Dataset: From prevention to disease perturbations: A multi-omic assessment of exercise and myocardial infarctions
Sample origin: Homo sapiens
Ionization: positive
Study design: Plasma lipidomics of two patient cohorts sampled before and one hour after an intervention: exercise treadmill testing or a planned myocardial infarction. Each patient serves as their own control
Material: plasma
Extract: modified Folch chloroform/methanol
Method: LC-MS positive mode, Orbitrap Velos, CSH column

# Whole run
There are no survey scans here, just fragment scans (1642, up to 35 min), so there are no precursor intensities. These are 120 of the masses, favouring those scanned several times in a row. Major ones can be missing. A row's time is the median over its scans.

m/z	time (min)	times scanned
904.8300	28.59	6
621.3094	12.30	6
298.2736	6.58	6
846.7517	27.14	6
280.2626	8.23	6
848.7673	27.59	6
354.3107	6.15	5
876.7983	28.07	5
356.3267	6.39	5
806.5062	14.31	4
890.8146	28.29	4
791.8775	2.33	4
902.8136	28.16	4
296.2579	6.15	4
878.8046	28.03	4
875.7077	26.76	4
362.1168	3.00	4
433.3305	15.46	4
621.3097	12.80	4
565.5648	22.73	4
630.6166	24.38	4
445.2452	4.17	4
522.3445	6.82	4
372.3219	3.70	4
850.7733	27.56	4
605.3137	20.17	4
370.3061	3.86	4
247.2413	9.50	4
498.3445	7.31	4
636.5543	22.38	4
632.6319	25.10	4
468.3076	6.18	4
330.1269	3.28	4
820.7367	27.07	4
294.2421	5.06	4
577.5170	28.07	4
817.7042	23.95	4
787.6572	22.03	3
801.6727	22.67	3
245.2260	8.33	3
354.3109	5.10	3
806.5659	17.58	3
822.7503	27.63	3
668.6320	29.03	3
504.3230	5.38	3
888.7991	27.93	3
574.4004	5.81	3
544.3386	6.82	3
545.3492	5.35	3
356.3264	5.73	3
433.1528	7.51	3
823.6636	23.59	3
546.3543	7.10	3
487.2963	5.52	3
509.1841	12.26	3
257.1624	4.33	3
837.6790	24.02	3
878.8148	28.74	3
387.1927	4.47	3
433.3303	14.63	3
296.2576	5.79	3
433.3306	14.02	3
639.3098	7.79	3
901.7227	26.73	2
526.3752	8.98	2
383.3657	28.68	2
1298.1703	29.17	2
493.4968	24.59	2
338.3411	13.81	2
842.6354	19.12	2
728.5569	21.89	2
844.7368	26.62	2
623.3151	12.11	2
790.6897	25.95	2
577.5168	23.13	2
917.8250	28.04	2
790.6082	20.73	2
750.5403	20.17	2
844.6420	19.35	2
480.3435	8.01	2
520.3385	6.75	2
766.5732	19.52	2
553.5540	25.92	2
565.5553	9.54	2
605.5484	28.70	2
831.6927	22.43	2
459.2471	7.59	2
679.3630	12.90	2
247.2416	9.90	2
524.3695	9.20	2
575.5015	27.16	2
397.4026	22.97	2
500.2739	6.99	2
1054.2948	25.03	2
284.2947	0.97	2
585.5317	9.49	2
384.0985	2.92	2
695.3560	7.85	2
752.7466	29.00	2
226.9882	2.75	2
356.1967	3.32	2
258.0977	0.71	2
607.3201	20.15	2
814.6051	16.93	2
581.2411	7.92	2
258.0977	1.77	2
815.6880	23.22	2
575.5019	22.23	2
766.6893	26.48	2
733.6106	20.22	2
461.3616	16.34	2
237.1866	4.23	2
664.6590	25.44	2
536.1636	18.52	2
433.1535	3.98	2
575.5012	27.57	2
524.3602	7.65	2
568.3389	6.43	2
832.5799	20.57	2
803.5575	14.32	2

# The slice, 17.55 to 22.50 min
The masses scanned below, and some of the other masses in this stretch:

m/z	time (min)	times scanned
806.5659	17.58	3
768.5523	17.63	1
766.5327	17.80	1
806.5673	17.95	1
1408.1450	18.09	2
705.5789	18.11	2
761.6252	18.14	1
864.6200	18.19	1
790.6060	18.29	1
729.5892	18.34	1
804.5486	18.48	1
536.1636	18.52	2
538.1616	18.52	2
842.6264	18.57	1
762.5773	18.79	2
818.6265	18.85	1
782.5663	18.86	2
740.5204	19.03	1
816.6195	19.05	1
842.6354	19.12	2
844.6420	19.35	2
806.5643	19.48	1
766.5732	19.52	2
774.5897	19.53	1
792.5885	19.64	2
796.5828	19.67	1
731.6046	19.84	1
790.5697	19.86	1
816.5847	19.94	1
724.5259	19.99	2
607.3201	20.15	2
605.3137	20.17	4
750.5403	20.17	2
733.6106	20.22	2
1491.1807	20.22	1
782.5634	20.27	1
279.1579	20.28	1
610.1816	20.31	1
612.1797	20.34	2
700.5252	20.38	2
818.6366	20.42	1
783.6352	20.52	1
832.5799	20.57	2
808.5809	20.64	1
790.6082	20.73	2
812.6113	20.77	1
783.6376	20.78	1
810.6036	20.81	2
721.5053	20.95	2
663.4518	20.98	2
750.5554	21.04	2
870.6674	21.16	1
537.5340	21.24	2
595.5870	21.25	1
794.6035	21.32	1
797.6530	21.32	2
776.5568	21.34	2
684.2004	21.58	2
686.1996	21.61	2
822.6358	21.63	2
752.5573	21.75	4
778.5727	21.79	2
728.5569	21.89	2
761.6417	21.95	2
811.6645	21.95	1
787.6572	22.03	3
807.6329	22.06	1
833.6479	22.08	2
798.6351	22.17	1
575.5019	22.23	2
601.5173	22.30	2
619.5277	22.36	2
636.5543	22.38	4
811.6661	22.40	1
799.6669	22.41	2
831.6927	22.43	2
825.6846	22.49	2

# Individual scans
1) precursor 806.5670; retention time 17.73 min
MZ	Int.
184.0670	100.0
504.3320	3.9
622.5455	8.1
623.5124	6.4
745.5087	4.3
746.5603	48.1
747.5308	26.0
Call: Tentative composition C46H81NO8P+. Some main peaks are unassigned, so the spectrum may be mixed.

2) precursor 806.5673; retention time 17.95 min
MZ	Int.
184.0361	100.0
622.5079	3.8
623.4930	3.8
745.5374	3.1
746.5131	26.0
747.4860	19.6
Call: A weak lead: PC 38:6, C46H80NO8P, [M+H]+. Confidence 0.58.
Peaks:
m/z 746.5131 C43H73NO7P+ (C3H8O lost)
m/z 184.0361 C4H11NO5P+

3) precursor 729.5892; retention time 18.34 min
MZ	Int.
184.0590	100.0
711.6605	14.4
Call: Tentative composition C41H82N2O6P+. This scan alone may not settle the call.

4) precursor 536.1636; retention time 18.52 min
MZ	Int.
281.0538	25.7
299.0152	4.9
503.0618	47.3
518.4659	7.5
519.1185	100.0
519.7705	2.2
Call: Likely siloxane background ion. This scan alone may not settle the call. Confidence 0.93.

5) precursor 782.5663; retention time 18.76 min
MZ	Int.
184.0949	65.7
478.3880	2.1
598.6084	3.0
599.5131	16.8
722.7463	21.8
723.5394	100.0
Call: Tentative composition C44H81NO8P+.

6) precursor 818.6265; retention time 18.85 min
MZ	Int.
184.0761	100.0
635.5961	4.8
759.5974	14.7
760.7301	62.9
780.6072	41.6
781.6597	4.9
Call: A weak lead: PS O-39:1, C45H88NO9P, [M+H]+. Confidence 0.56.
Peaks:
m/z 780.6072 C42H87NO9P+ (C3H2 lost)
m/z 635.5961 C41H79O4+ (C4H10NO5P lost)
m/z 184.0761 C12H10NO+

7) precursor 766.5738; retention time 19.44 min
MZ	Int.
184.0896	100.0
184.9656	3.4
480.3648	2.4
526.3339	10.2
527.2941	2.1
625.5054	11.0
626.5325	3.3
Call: Tentative composition C44H81NO7P+. This scan alone may not settle the call.

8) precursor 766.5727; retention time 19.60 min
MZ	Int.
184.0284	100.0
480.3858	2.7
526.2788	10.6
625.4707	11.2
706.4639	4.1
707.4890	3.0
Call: Tentative composition C44H81NO7P+. This scan alone may not settle the call. Confidence 0.84.
Peaks:
m/z 184.0284 C8H9O3P+•

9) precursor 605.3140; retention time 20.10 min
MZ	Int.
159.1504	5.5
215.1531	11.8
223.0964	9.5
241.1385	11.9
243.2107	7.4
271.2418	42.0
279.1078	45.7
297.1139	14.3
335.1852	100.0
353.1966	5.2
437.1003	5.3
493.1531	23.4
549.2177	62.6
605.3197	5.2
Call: Tentative composition C33H51O6P2+.

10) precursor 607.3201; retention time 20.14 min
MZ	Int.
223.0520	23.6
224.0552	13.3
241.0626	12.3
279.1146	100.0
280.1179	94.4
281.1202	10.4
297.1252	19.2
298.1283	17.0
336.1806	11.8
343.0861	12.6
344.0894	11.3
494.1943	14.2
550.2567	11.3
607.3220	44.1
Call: Tentative composition C33H51O6P2+. What was isolated is the M+2 isotope of that ion.

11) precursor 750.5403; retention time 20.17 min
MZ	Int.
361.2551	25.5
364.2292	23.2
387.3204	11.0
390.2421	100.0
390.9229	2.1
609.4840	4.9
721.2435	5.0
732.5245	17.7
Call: Composition C43H77NO7P+; not identified further. Confidence 0.97. Class: Glycerophospholipids. This scan alone may not settle the call.
Peaks:
m/z 609.4840 C33H70O7P+ (C10H7N lost)
m/z 390.2421 C26H32NO2+

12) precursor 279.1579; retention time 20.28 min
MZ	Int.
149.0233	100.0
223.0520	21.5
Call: C16H23O4+; most likely C16H22O4 as [M+H]+. No structure assigned. Confidence 0.77. Class: Benzene and substituted derivatives.
Peaks:
m/z 149.0233 C8H5O3+ (C8H18O lost)
Ranked candidates for C16H22O4 [M+H]+:
27% Dibutyl phthalate, CCCCOC(=O)c1ccccc1C(=O)OCCCC
6% Diisobutyl phthalate, CC(C)COC(=O)c1ccccc1C(=O)OCC(C)C
5% Octyl hydrogen phthalate, CCCCCCCCOC(=O)c1ccccc1C(=O)O
62% none of these

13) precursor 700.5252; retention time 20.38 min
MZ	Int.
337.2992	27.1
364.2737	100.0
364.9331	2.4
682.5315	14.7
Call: Composition C39H75NO7P+; not identified further. Confidence 0.97. Class: Glycerophospholipids. This scan alone may not settle the call.

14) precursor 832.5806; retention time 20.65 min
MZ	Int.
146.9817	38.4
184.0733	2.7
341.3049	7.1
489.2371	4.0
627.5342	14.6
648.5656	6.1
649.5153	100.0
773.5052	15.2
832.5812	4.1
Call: A weak lead: PC 38:4, C46H84NO8P, [M+Na]+. Confidence 0.50.
Peaks:
m/z 832.5812 C46H84NNaO8P+ precursor
m/z 773.5052 C43H75NaO8P+ (C3H9N lost)
m/z 489.2371 C25H39NaO6P+
m/z 341.3049 C21H41O3+
m/z 146.9817 C2H5NaO4P+

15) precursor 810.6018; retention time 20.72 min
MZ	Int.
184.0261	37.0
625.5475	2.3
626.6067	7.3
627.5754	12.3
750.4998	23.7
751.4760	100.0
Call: Tentative composition C46H85NO8P+. This scan alone may not settle the call. Some main peaks are unassigned, so the spectrum may be mixed.

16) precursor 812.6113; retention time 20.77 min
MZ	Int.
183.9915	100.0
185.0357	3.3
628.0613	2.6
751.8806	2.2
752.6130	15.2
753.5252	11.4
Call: Tentative composition C44H88NNaO8P+. Confidence 0.53.

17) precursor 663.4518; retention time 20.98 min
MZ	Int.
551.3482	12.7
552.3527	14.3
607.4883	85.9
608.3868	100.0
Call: Composition C42H64O4P+; not identified further. This scan alone may not settle the call. Some main peaks are unassigned, so the spectrum may be mixed.

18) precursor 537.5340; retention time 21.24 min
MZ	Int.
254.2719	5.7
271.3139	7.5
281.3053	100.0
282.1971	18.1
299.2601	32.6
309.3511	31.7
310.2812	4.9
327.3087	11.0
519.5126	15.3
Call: Composition C34H69N2O2+; not identified further. This scan alone may not settle the call.

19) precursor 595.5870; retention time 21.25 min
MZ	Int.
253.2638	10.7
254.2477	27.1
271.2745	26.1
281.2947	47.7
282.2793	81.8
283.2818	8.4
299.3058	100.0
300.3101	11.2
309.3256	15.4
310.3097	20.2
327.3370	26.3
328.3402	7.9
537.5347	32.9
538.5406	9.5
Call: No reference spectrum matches. Candidate ion formulas, none certain: C36H75N4O2+ 0.28.

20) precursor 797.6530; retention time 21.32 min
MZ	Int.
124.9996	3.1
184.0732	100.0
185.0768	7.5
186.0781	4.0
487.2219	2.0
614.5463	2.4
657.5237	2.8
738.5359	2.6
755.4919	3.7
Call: Composition C46H90N2O6P+; not identified further. This scan alone may not settle the call. Confidence 0.91.
Peaks:
m/z 184.0732 C5H15NO4P+

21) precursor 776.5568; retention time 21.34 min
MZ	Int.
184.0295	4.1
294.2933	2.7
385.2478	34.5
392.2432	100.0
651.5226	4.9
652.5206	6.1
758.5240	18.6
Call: Tentative composition C45H79NO7P+. This scan alone may not settle the call.

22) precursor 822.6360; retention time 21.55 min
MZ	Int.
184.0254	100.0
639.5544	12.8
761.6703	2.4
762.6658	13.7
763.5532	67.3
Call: Tentative composition C48H89NO7P+. This scan alone may not settle the call.

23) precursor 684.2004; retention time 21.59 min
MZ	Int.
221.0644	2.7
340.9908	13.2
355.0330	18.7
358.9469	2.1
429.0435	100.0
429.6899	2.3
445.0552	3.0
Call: Likely siloxane background ion. This scan alone may not settle the call. Confidence 0.93.

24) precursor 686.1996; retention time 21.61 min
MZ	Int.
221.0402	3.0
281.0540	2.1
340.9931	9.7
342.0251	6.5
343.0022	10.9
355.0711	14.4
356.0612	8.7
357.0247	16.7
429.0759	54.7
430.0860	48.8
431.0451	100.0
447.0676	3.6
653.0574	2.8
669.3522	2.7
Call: Likely siloxane background ion. This scan alone may not settle the call. Confidence 0.93.

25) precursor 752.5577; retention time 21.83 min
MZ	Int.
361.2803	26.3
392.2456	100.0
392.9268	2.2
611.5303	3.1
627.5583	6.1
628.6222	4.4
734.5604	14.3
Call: Tentative composition C43H79NO7P+. This scan alone may not settle the call. Confidence 0.60.
Peaks:
m/z 392.2456 C23H37O3P+•

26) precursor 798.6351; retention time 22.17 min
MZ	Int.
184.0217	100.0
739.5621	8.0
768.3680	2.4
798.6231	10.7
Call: Tentative composition C46H89NO7P+. This scan alone may not settle the call. Some main peaks are unassigned, so the spectrum may be mixed.

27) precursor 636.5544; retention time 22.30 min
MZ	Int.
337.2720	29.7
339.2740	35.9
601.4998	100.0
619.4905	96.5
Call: Tentative composition C39H74NO5+. Some main peaks are unassigned, so the spectrum may be mixed.

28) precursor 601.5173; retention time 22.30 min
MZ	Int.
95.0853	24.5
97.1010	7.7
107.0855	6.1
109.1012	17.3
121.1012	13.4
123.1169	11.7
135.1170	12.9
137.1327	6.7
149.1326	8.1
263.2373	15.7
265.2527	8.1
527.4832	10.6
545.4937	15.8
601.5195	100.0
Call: Tentative composition C39H69O4+. Confidence 0.85.
Peaks:
m/z 601.5195 C39H69O4+ precursor
m/z 545.4937 C36H65O3+ (C3H4O lost)
m/z 527.4832 C36H63O2+ (C3H6O2 lost)
m/z 265.2527 C18H33O+
m/z 263.2373 C18H31O+
m/z 149.1326 C11H17+
m/z 137.1327 C10H17+
m/z 135.1170 C10H15+
m/z 123.1169 C9H15+
m/z 121.1012 C9H13+
m/z 109.1012 C8H13+
m/z 107.0855 C8H11+
m/z 97.1010 C7H13+
m/z 95.0853 C7H11+

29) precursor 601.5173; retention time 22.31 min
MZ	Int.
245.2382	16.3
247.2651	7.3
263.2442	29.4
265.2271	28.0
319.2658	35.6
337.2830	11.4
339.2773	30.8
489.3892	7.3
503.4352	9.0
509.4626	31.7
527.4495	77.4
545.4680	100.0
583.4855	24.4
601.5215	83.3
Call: Tentative composition C39H69O4+. This scan alone may not settle the call.

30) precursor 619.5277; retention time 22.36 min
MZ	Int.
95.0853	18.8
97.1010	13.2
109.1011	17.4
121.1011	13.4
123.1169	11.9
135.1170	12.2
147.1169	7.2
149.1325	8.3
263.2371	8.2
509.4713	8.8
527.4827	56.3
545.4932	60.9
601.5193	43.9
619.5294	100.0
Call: C39H71O5+; most likely C39H70O5 as [M+H]+. No structure assigned. Confidence 0.85.
Peaks:
m/z 619.5294 C39H71O5+ precursor
m/z 601.5193 C39H69O4+ (H2O lost)
m/z 545.4932 C36H65O3+ (C3H6O2 lost)
m/z 527.4827 C36H63O2+ (C3H8O3 lost)
m/z 509.4713 C36H61O+
m/z 263.2371 C18H31O+
m/z 149.1325 C11H17+
m/z 147.1169 C11H15+
m/z 135.1170 C10H15+
m/z 123.1169 C9H15+
m/z 121.1011 C9H13+
m/z 109.1011 C8H13+
m/z 97.1010 C7H13+
m/z 95.0853 C7H11+

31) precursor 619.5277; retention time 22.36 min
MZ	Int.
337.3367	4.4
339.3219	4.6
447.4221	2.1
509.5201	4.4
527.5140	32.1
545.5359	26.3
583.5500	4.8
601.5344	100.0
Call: Likely inorganic or metal-containing ion. Confidence 0.80.

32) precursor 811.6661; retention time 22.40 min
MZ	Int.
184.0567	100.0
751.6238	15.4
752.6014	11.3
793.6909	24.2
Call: Tentative composition C47H92N2O6P+. This scan alone may not settle the call. Some main peaks are unassigned, so the spectrum may be mixed.

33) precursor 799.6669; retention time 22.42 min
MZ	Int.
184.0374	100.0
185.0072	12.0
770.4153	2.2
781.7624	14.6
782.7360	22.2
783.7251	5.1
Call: A weak lead: SM 41:2;O2, C46H91N2O6P, [M+H]+. Confidence 0.56.
Peaks:
m/z 184.0374 C4H11NO5P+

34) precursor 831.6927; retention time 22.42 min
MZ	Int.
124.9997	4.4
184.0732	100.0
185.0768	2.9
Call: C47H96N2O7P+; most likely C47H95N2O7P as [M+H]+. No structure assigned. Confidence 0.85.
Peaks:
m/z 184.0732 C5H15NO4P+
m/z 124.9997 C2H6O4P+

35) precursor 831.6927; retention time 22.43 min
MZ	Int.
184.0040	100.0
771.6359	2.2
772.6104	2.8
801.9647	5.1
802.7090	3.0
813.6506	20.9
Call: C47H96N2O7P+; most likely C47H95N2O7P as [M+H]+. No structure assigned. This scan alone may not settle the call. Confidence 0.79.
Peaks:
m/z 184.0040 C6H5N2O3P+•

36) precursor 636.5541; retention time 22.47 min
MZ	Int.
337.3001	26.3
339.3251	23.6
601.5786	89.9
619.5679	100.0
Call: Elutes with scan 30, and the two masses fit one molecule, C39H70O5, as [M+H]+ there and [M+NH4]+ here. That would make the ion C39H74NO5+.

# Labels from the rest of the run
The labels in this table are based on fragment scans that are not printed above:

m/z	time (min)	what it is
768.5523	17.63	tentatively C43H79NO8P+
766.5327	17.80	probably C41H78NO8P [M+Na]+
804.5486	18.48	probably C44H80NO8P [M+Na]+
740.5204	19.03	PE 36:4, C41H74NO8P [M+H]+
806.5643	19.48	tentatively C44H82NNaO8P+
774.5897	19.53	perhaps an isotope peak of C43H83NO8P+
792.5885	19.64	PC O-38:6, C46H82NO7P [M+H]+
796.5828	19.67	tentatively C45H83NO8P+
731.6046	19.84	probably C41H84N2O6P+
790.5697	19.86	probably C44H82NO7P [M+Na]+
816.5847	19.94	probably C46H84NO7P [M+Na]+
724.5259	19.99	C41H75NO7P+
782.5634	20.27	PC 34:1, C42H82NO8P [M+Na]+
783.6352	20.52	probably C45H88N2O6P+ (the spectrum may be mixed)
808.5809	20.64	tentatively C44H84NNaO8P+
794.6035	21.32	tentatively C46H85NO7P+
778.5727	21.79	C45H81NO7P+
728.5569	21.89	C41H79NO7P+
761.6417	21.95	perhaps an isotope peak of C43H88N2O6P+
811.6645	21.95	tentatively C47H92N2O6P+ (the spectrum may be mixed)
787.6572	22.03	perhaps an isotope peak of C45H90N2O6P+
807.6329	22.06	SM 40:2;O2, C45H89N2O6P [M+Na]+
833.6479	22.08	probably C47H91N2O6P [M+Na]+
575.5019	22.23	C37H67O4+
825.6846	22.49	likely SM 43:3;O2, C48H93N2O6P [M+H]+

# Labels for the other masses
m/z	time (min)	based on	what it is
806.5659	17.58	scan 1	tentatively C46H81NO8P+ (the spectrum may be mixed)
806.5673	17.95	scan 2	tentatively PC 38:6, C46H80NO8P [M+H]+
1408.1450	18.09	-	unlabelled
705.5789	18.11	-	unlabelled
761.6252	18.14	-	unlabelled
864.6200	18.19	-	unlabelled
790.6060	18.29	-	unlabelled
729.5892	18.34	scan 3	tentatively C41H82N2O6P+
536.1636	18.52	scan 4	probably a siloxane background ion
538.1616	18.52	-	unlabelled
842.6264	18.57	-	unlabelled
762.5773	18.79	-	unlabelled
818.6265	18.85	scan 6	tentatively PS O-39:1, C45H88NO9P [M+H]+
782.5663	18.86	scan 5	tentatively C44H81NO8P+
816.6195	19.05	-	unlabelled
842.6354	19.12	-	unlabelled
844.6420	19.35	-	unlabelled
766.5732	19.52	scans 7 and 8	tentatively C44H81NO7P+
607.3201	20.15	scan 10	perhaps an isotope peak of C33H51O6P2+
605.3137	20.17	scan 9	tentatively C33H51O6P2+
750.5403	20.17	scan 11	probably C43H77NO7P+
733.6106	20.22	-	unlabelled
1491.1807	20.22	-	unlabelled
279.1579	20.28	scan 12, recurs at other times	probably C16H22O4 [M+H]+ (perhaps background, or a peak's tail)
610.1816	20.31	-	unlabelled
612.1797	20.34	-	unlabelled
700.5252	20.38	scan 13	probably C39H75NO7P+
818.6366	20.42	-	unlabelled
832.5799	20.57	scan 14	tentatively PC 38:4, C46H84NO8P [M+Na]+
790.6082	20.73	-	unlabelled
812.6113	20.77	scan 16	tentatively C44H88NNaO8P+
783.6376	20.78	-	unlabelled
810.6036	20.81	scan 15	tentatively C46H85NO8P+ (the spectrum may be mixed)
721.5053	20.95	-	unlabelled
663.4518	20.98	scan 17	probably C42H64O4P+ (the spectrum may be mixed)
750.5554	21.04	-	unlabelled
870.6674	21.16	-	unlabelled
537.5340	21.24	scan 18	probably C34H69N2O2+
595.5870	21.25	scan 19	unlabelled
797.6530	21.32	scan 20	probably C46H90N2O6P+
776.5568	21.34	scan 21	tentatively C45H79NO7P+
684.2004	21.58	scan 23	probably a siloxane background ion
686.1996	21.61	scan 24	probably a siloxane background ion
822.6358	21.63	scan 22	tentatively C48H89NO7P+
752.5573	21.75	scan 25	tentatively C43H79NO7P+
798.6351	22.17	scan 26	tentatively C46H89NO7P+ (the spectrum may be mixed)
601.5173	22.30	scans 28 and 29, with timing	probably [M+H-H2O]+ of the molecule that gives 619.5277 (C39H70O5)
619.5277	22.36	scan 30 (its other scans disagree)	probably C39H70O5 [M+H]+
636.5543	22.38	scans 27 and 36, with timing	probably [M+NH4]+ of the molecule that gives 619.5277 (C39H70O5)
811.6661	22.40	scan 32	tentatively C47H92N2O6P+ (the spectrum may be mixed)
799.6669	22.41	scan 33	tentatively SM 41:2;O2, C46H91N2O6P [M+H]+
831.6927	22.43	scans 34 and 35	probably C47H95N2O7P [M+H]+

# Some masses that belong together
- At 22.36 min, 3 masses probably come from one molecule, C39H70O5: 619.5277 [M+H]+, 636.5543 [M+NH4]+ and 601.5173 [M+H-H2O]+.